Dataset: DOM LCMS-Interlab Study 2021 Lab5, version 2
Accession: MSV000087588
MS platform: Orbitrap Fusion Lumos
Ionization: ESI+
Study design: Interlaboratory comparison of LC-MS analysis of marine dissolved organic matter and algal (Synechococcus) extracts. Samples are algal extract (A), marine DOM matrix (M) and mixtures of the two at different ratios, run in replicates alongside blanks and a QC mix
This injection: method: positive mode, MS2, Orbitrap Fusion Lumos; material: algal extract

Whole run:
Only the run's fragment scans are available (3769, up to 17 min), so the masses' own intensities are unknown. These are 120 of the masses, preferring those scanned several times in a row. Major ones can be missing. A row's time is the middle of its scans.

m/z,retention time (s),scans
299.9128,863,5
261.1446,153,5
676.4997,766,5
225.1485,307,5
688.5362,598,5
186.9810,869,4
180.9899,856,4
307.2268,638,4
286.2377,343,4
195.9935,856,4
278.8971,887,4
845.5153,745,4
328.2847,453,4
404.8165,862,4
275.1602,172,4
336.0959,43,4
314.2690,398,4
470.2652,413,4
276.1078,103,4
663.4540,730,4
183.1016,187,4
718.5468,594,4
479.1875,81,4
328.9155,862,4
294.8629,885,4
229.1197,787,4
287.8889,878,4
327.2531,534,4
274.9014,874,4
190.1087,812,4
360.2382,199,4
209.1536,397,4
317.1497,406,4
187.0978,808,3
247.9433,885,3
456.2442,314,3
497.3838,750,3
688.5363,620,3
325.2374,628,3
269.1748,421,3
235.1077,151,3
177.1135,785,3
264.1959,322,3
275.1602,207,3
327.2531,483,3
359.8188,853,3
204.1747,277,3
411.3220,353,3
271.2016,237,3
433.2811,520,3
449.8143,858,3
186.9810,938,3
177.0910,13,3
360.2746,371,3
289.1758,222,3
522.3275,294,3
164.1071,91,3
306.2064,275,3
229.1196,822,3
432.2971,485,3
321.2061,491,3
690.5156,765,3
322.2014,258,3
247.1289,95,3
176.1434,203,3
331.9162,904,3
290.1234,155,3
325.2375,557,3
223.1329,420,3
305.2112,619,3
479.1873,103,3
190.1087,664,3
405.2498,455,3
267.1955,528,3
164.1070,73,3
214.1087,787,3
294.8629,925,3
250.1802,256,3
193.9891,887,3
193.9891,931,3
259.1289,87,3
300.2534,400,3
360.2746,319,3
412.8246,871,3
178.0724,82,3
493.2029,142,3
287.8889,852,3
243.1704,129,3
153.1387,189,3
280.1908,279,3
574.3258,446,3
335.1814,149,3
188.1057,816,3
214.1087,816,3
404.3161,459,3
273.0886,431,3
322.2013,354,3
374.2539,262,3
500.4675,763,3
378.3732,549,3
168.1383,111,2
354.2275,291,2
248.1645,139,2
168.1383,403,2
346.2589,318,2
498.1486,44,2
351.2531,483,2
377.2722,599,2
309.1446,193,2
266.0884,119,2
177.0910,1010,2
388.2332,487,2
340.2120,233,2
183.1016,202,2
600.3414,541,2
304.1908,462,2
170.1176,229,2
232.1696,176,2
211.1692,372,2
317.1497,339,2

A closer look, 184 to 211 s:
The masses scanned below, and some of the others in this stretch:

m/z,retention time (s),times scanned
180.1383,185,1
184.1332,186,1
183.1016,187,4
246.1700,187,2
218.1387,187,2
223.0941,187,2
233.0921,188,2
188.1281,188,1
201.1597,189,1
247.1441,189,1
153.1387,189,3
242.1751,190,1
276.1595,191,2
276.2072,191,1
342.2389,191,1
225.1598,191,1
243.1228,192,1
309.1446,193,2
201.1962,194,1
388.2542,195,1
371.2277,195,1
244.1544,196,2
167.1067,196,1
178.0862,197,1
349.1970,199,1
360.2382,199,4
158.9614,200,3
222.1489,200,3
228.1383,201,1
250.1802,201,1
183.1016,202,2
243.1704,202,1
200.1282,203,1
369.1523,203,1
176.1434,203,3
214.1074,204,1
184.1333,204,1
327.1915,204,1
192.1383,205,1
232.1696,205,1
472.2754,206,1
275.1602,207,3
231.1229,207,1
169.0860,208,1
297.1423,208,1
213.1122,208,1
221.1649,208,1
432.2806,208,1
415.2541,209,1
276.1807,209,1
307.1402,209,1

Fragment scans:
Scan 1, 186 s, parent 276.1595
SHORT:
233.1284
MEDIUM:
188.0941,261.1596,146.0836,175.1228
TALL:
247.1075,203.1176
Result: Reads as calcium adduct ion (CaC10H26N3O3+).

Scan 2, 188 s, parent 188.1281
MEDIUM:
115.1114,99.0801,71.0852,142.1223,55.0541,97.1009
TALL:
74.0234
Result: [M+H]+ of C9H17NO3; best candidate, uncertain: 2-amino-4-oxononanoic acid, CCCCCC(=O)CC(N)C(=O)O. Likely class: Carboxylic acids and derivatives.
Peak assignments: 55.0541 C4H7+ | 71.0852 C5H11+ | 74.0234 C2H4NO2+ | 97.1009 C7H13+ | 99.0801 C6H11O+ | 115.1114 C7H15O+ | 142.1223 C8H16NO+
Ranked candidates for C9H17NO3 [M+H]+: 2-amino-4-oxononanoic acid, CCCCCC(=O)CC(N)C(=O)O, p=69% | other, p=31%

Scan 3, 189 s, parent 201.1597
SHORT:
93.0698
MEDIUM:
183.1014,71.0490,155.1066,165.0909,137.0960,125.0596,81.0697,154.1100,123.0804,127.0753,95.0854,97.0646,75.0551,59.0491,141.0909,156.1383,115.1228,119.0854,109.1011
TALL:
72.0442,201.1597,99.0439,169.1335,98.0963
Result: Tentative composition C10H21N2O2+.
Peak assignments: 59.0491 C3H7O+ | 71.0490 C4H7O+ | 72.0442 C3H6NO+ | 75.0551 C2H7N2O+ | 81.0697 C6H9+ | 93.0698 C7H9+ | 95.0854 C7H11+ | 97.0646 C6H9O+ | 98.0963 C6H12N+ | 99.0439 C5H7O2+ | 109.1011 C8H13+ | 115.1228 C6H15N2+ | 119.0854 C9H11+ | 123.0804 C8H11O+ | 127.0753 C7H11O2+ | 137.0960 C9H13O+ | 141.0909 C8H13O2+ | 155.1066 C9H15O2+ | 156.1383 C9H18NO+ | 169.1335 C9H17N2O+ | 201.1597 C10H21N2O2+ (precursor)

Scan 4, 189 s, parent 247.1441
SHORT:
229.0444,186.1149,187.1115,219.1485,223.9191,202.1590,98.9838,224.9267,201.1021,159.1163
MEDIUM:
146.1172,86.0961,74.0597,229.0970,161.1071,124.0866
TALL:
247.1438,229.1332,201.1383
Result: Ion formula C14H19N2O2+; adduct and structure open.
Peak assignments: 74.0597 C3H8NO+ | 86.0961 C5H12N+ | 159.1163 C12H15+ | 161.1071 C10H13N2+ | 187.1115 C13H15O+ | 201.1021 C12H13N2O+ | 201.1383 C13H17N2+ | 219.1485 C13H19N2O+ | 229.1332 C14H17N2O+ | 247.1438 C14H19N2O2+ (precursor)

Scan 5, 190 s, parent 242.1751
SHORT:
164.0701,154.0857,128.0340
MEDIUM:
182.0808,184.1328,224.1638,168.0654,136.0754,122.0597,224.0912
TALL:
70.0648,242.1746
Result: C13H24NO3+; most likely C13H23NO3 as [M+H]+. No structure assigned.
Peak assignments: 70.0648 C4H8N+ | 122.0597 C7H8NO+ | 128.0340 C5H6NO3+ | 154.0857 C8H12NO2+ | 184.1328 C10H18NO2+ | 224.1638 C13H22NO2+ | 242.1746 C13H24NO3+ (precursor)

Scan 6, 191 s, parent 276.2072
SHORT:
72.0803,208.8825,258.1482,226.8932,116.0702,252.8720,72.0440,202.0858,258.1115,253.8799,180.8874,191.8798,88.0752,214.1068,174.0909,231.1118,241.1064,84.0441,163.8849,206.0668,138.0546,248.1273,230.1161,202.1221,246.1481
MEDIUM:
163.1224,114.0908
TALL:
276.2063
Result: Tentative composition C16H26N3O+.
Peak assignments: 72.0440 C3H6NO+ | 72.0803 C4H10N+ | 84.0441 C4H6NO+ | 88.0752 C4H10NO+ | 114.0908 C6H12NO+ | 163.1224 C10H15N2+ | 174.0909 C11H12NO+ | 202.1221 C13H16NO+ | 276.2063 C16H26N3O+ (precursor)

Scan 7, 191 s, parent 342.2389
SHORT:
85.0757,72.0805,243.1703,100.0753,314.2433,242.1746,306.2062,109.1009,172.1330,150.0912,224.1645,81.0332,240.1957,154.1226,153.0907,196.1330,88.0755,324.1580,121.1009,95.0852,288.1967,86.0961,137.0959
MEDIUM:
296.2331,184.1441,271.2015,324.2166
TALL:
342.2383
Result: C17H32N3O4+; most likely C17H31N3O4 as [M+H]+. No structure assigned.
Peak assignments: 72.0805 C4H10N+ | 81.0332 C5H5O+ | 85.0757 C4H9N2+ | 86.0961 C5H12N+ | 88.0755 C4H10NO+ | 95.0852 C7H11+ | 100.0753 C5H10NO+ | 109.1009 C8H13+ | 121.1009 C9H13+ | 137.0959 C9H13O+ | 150.0912 C9H12NO+ | 153.0907 C9H13O2+ | 154.1226 C9H16NO+ | 172.1330 C9H18NO2+ | 184.1441 C9H18N3O+ | 196.1330 C11H18NO2+ | 224.1645 C13H22NO2+ | 240.1957 C14H26NO2+ | 242.1746 C13H24NO3+ | 243.1703 C12H23N2O3+ | 271.2015 C14H27N2O3+ | 296.2331 C16H30N3O2+ | 314.2433 C16H32N3O3+ | 342.2383 C17H32N3O4+ (precursor)

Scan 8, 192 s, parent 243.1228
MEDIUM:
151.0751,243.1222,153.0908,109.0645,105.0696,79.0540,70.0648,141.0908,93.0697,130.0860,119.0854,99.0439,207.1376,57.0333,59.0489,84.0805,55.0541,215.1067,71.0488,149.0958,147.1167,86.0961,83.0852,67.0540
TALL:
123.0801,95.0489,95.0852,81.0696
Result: Precursor loses C6H10O5 to 81.0696. By mass alone: 153.0908 C9H13O2+, 151.0751 C9H11O2+, 149.0958 C10H13O+, 141.0908 C8H13O2+, 123.0801 C8H11O+, 119.0854 C9H11+, 109.0645 C7H9O+, 105.0696 C8H9+, 99.0439 C5H7O2+, 95.0852 C7H11+, 95.0489 C6H7O+, 93.0697 C7H9+, 86.0961 C5H12N+, 84.0805 C5H10N+, 83.0852 C6H11+, 81.0696 C6H9+, 79.0540 C6H7+, 71.0488 C4H7O+, 70.0648 C4H8N+, 67.0540 C5H7+, 59.0489 C3H7O+, 57.0333 C3H5O+, 55.0541 C4H7+.

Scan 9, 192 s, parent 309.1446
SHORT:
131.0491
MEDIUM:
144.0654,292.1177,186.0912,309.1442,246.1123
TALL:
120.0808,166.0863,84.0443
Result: C15H21N2O5+; most likely C15H20N2O5 as [M+H]+. No structure assigned. Likely class: Carboxylic acids and derivatives.
Peak assignments: 84.0443 C4H6NO+ | 120.0808 C8H10N+ | 131.0491 C9H7O+ | 144.0654 C6H10NO3+ | 166.0863 C9H12NO2+ | 186.0912 C12H12NO+ | 246.1123 C14H16NO3+ | 292.1177 C15H18NO5+ | 309.1442 C15H21N2O5+ (precursor)
Ranked candidates for C15H20N2O5 [M+H]+: COC(=O)C(N)CCC(=O)NC(Cc1ccccc1)C(=O)O (in silico), p=16% | other, p=84%

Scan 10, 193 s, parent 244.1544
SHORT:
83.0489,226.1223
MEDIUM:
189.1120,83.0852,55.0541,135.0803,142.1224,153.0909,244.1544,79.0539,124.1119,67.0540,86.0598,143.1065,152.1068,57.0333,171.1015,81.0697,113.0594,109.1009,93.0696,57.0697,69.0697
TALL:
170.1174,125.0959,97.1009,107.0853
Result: Ion formula C12H22NO4+; adduct and structure open.
Peak assignments: 55.0541 C4H7+ | 57.0333 C3H5O+ | 57.0697 C4H9+ | 67.0540 C5H7+ | 69.0697 C5H9+ | 79.0539 C6H7+ | 81.0697 C6H9+ | 83.0489 C5H7O+ | 83.0852 C6H11+ | 86.0598 C4H8NO+ | 93.0696 C7H9+ | 97.1009 C7H13+ | 107.0853 C8H11+ | 109.1009 C8H13+ | 113.0594 C6H9O2+ | 124.1119 C8H14N+ | 125.0959 C8H13O+ | 135.0803 C9H11O+ | 142.1224 C8H16NO+ | 143.1065 C8H15O2+ | 152.1068 C9H14NO+ | 153.0909 C9H13O2+ | 170.1174 C9H16NO2+ | 171.1015 C9H15O3+ | 189.1120 C9H17O4+ | 244.1544 C12H22NO4+ (precursor)

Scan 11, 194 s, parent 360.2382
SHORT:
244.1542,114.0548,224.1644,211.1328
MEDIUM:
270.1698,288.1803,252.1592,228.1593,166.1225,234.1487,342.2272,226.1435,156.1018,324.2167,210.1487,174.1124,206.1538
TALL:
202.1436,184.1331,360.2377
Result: C18H34NO6+; most likely C18H33NO6 as [M+H]+. No structure assigned.
Peak assignments: 114.0548 C5H8NO2+ | 156.1018 C8H14NO2+ | 166.1225 C10H16NO+ | 174.1124 C8H16NO3+ | 184.1331 C10H18NO2+ | 202.1436 C10H20NO3+ | 210.1487 C12H20NO2+ | 211.1328 C12H19O3+ | 224.1644 C13H22NO2+ | 226.1435 C12H20NO3+ | 228.1593 C12H22NO3+ | 244.1542 C12H22NO4+ | 270.1698 C14H24NO4+ | 288.1803 C14H26NO5+ | 324.2167 C18H30NO4+ | 342.2272 C18H32NO5+ | 360.2377 C18H34NO6+ (precursor)

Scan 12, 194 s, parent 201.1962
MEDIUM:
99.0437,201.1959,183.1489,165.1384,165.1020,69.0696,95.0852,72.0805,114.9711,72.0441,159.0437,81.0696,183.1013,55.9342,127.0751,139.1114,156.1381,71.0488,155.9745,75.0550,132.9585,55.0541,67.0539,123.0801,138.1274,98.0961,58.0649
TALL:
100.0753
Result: C11H25N2O+; most likely C11H24N2O as [M+H]+. No structure assigned.
Peak assignments: 55.0541 C4H7+ | 58.0649 C3H8N+ | 67.0539 C5H7+ | 69.0696 C5H9+ | 71.0488 C4H7O+ | 72.0441 C3H6NO+ | 72.0805 C4H10N+ | 75.0550 C2H7N2O+ | 81.0696 C6H9+ | 95.0852 C7H11+ | 98.0961 C6H12N+ | 100.0753 C5H10NO+ | 138.1274 C9H16N+ | 156.1381 C9H18NO+ | 201.1959 C11H25N2O+ (precursor)
Ranked candidates for C11H24N2O [M+H]+: CCCCCCNCCCNC(C)=O (in silico), p=5% | CCCC(C)NCCCCNC(C)=O, p=5% | other, p=90%

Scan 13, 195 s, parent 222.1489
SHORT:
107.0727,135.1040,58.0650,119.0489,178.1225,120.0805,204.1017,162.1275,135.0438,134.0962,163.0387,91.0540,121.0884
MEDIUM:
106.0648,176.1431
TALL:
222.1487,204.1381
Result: Ion formula C13H20NO2+; adduct and structure open.
Peak assignments: 58.0650 C3H8N+ | 91.0540 C7H7+ | 106.0648 C7H8N+ | 107.0727 C7H9N+• | 119.0489 C8H7O+ | 120.0805 C8H10N+ | 134.0962 C9H12N+ | 135.0438 C8H7O2+ | 162.1275 C11H16N+ | 176.1431 C12H18N+ | 178.1225 C11H16NO+ | 204.1381 C13H18NO+ | 222.1487 C13H20NO2+ (precursor)

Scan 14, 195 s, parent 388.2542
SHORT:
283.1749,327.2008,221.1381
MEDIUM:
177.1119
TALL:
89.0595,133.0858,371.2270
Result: C16H34O9, seen as [M+NH4]+; assigned to Octaethylene glycol, OCCOCCOCCOCCOCCOCCOCCOCCO. Likely class: Organooxygen compounds.
Peak assignments: 89.0595 C4H9O2+ from *CCOCCO | 133.0858 C6H13O3+ from *CCOCCOCCO | 177.1119 C8H17O4+ from *CCOCCOCCOCCO | 283.1749 C12H27O7+ from *OCCOCCOCCOCCOCCOCCO | 327.2008 C14H31O8+ from *OCCOCCOCCOCCOCCOCCOCCO | 371.2270 C16H35O9+
Ranked candidates for C16H34O9 [M+NH4]+: Octaethylene glycol, OCCOCCOCCOCCOCCOCCOCCOCCO, p=92% | other, p=8%

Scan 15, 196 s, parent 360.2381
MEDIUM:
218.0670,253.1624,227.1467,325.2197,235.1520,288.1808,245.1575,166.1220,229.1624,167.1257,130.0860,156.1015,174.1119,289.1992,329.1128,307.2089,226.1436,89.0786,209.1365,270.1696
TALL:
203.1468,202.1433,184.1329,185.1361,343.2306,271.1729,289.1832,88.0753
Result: Ion formula C18H34NO6+; adduct and structure open. A better scan would help confirm this.

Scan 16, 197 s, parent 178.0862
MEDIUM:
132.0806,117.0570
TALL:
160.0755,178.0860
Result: C10H12NO2+; most likely C10H11NO2 as [M+H]+. No structure assigned.
Peak assignments: 117.0570 C8H7N+• | 132.0806 C9H10N+ | 160.0755 C10H10NO+ | 178.0860 C10H12NO2+ (precursor)

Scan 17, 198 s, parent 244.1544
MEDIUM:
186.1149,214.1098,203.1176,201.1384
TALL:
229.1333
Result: Ion formula C12H22NO4+; adduct and structure open. A better scan would help confirm this. Much of the strong signal is not assigned to this ion.

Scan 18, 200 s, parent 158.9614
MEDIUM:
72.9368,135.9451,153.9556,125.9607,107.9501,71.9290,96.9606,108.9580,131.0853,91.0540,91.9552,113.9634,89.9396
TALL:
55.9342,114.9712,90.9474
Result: Likely salt cluster ion.

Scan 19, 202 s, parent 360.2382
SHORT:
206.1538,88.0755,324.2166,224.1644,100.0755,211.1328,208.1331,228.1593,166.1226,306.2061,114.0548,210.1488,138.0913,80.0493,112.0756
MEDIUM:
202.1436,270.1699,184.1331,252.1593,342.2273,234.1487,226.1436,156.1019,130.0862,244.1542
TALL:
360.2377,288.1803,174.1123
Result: C18H34NO6+; most likely C18H33NO6 as [M+H]+. No structure assigned.
Peak assignments: 80.0493 C5H6N+ | 88.0755 C4H10NO+ | 100.0755 C5H10NO+ | 112.0756 C6H10NO+ | 114.0548 C5H8NO2+ | 130.0862 C6H12NO2+ | 138.0913 C8H12NO+ | 156.1019 C8H14NO2+ | 166.1226 C10H16NO+ | 174.1123 C8H16NO3+ | 184.1331 C10H18NO2+ | 202.1436 C10H20NO3+ | 210.1488 C12H20NO2+ | 211.1328 C12H19O3+ | 224.1644 C13H22NO2+ | 226.1436 C12H20NO3+ | 228.1593 C12H22NO3+ | 244.1542 C12H22NO4+ | 270.1699 C14H24NO4+ | 288.1803 C14H26NO5+ | 306.2061 C18H28NO3+ | 324.2166 C18H30NO4+ | 342.2273 C18H32NO5+ | 360.2377 C18H34NO6+ (precursor)

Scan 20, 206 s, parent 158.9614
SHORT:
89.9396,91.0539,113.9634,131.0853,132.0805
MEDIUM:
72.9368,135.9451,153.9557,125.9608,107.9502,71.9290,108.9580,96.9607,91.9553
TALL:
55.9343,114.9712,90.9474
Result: Likely salt cluster ion.

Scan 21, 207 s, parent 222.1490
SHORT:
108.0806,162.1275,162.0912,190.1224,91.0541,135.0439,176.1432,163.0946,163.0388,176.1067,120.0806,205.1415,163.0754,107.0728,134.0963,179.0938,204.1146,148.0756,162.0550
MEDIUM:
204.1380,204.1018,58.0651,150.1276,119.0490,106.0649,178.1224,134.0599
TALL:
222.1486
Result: Ion formula C13H20NO2+; adduct and structure open.
Peak assignments: 58.0651 C3H8N+ | 91.0541 C7H7+ | 106.0649 C7H8N+ | 108.0806 C7H10N+ | 119.0490 C8H7O+ | 120.0806 C8H10N+ | 134.0599 C8H8NO+ | 134.0963 C9H12N+ | 135.0439 C8H7O2+ | 148.0756 C9H10NO+ | 150.1276 C10H16N+ | 162.0912 C10H12NO+ | 162.1275 C11H16N+ | 163.0754 C10H11O2+ | 176.1067 C11H14NO+ | 176.1432 C12H18N+ | 178.1224 C11H16NO+ | 190.1224 C12H16NO+ | 204.1380 C13H18NO+ | 222.1486 C13H20NO2+ (precursor)

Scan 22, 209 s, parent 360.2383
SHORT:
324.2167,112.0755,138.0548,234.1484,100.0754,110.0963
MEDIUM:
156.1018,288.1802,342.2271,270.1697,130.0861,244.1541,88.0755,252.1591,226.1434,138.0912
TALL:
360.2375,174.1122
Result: C18H34NO6+; most likely C18H33NO6 as [M+H]+. No structure assigned.
Peak assignments: 88.0755 C4H10NO+ | 100.0754 C5H10NO+ | 110.0963 C7H12N+ | 112.0755 C6H10NO+ | 130.0861 C6H12NO2+ | 138.0548 C7H8NO2+ | 138.0912 C8H12NO+ | 156.1018 C8H14NO2+ | 174.1122 C8H16NO3+ | 226.1434 C12H20NO3+ | 244.1541 C12H22NO4+ | 270.1697 C14H24NO4+ | 288.1802 C14H26NO5+ | 324.2167 C18H30NO4+ | 342.2271 C18H32NO5+ | 360.2375 C18H34NO6+ (precursor)

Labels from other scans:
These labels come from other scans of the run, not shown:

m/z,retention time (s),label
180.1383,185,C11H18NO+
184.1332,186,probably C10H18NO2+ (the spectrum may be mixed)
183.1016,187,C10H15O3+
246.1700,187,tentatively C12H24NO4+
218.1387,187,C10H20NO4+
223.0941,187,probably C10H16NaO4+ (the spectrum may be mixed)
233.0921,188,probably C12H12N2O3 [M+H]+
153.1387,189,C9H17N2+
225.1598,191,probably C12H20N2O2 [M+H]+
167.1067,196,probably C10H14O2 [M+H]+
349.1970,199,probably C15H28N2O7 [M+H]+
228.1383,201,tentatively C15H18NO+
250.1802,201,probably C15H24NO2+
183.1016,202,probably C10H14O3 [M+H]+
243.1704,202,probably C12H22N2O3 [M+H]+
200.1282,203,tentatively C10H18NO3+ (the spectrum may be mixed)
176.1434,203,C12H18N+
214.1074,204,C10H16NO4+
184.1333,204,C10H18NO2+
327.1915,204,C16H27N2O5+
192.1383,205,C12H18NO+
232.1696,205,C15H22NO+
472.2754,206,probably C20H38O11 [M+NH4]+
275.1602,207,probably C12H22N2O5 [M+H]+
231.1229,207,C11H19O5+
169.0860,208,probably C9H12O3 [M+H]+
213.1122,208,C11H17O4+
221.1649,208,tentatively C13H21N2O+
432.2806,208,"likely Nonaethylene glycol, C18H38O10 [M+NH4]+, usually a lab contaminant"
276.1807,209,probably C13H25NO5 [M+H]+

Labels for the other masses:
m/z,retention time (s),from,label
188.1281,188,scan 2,"tentatively 2-amino-4-oxononanoic acid, C9H17NO3 [M+H]+"
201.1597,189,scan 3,tentatively C10H21N2O2+
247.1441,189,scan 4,C14H19N2O2+
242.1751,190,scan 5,probably C13H23NO3 [M+H]+
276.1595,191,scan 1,probably a calcium adduct ion
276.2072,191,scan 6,tentatively C16H26N3O+
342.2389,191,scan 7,probably C17H31N3O4 [M+H]+
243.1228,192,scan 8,unknown
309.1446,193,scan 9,probably C15H20N2O5 [M+H]+
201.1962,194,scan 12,probably C11H24N2O [M+H]+
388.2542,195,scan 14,"Octaethylene glycol, C16H34O9 [M+NH4]+, usually a lab contaminant"
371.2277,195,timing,"probably [M+H]+ of the molecule that gives 388.2542 (Octaethylene glycol), usually a lab contaminant"
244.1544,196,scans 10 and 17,C12H22NO4+
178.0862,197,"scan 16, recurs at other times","probably C10H11NO2 [M+H]+ (perhaps background, or a peak's tail)"
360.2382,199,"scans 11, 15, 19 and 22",probably C18H33NO6 [M+H]+
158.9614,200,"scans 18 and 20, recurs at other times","probably a salt cluster ion (perhaps background, or a peak's tail)"
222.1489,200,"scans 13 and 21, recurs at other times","C13H20NO2+ (perhaps background, or a peak's tail)"
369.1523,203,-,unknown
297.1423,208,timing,probably [M+Na]+ of the molecule that gives 275.1602 (C12H22N2O5)
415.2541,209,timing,"probably [M+H]+ of the molecule that gives 432.2806 (likely Nonaethylene glycol), usually a lab contaminant"
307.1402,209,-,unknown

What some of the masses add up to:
- At 195 s, 2 masses probably come from one molecule, Octaethylene glycol (C16H34O9), usually a lab contaminant: 388.2542 [M+NH4]+ and 371.2277 [M+H]+.
- At 207 s, 2 masses probably come from one molecule, C12H22N2O5: 275.1602 [M+H]+ and 297.1423 [M+Na]+.
- At 208 s, 2 masses probably come from one molecule, likely Nonaethylene glycol (C18H38O10), usually a lab contaminant: 432.2806 [M+NH4]+ and 415.2541 [M+H]+.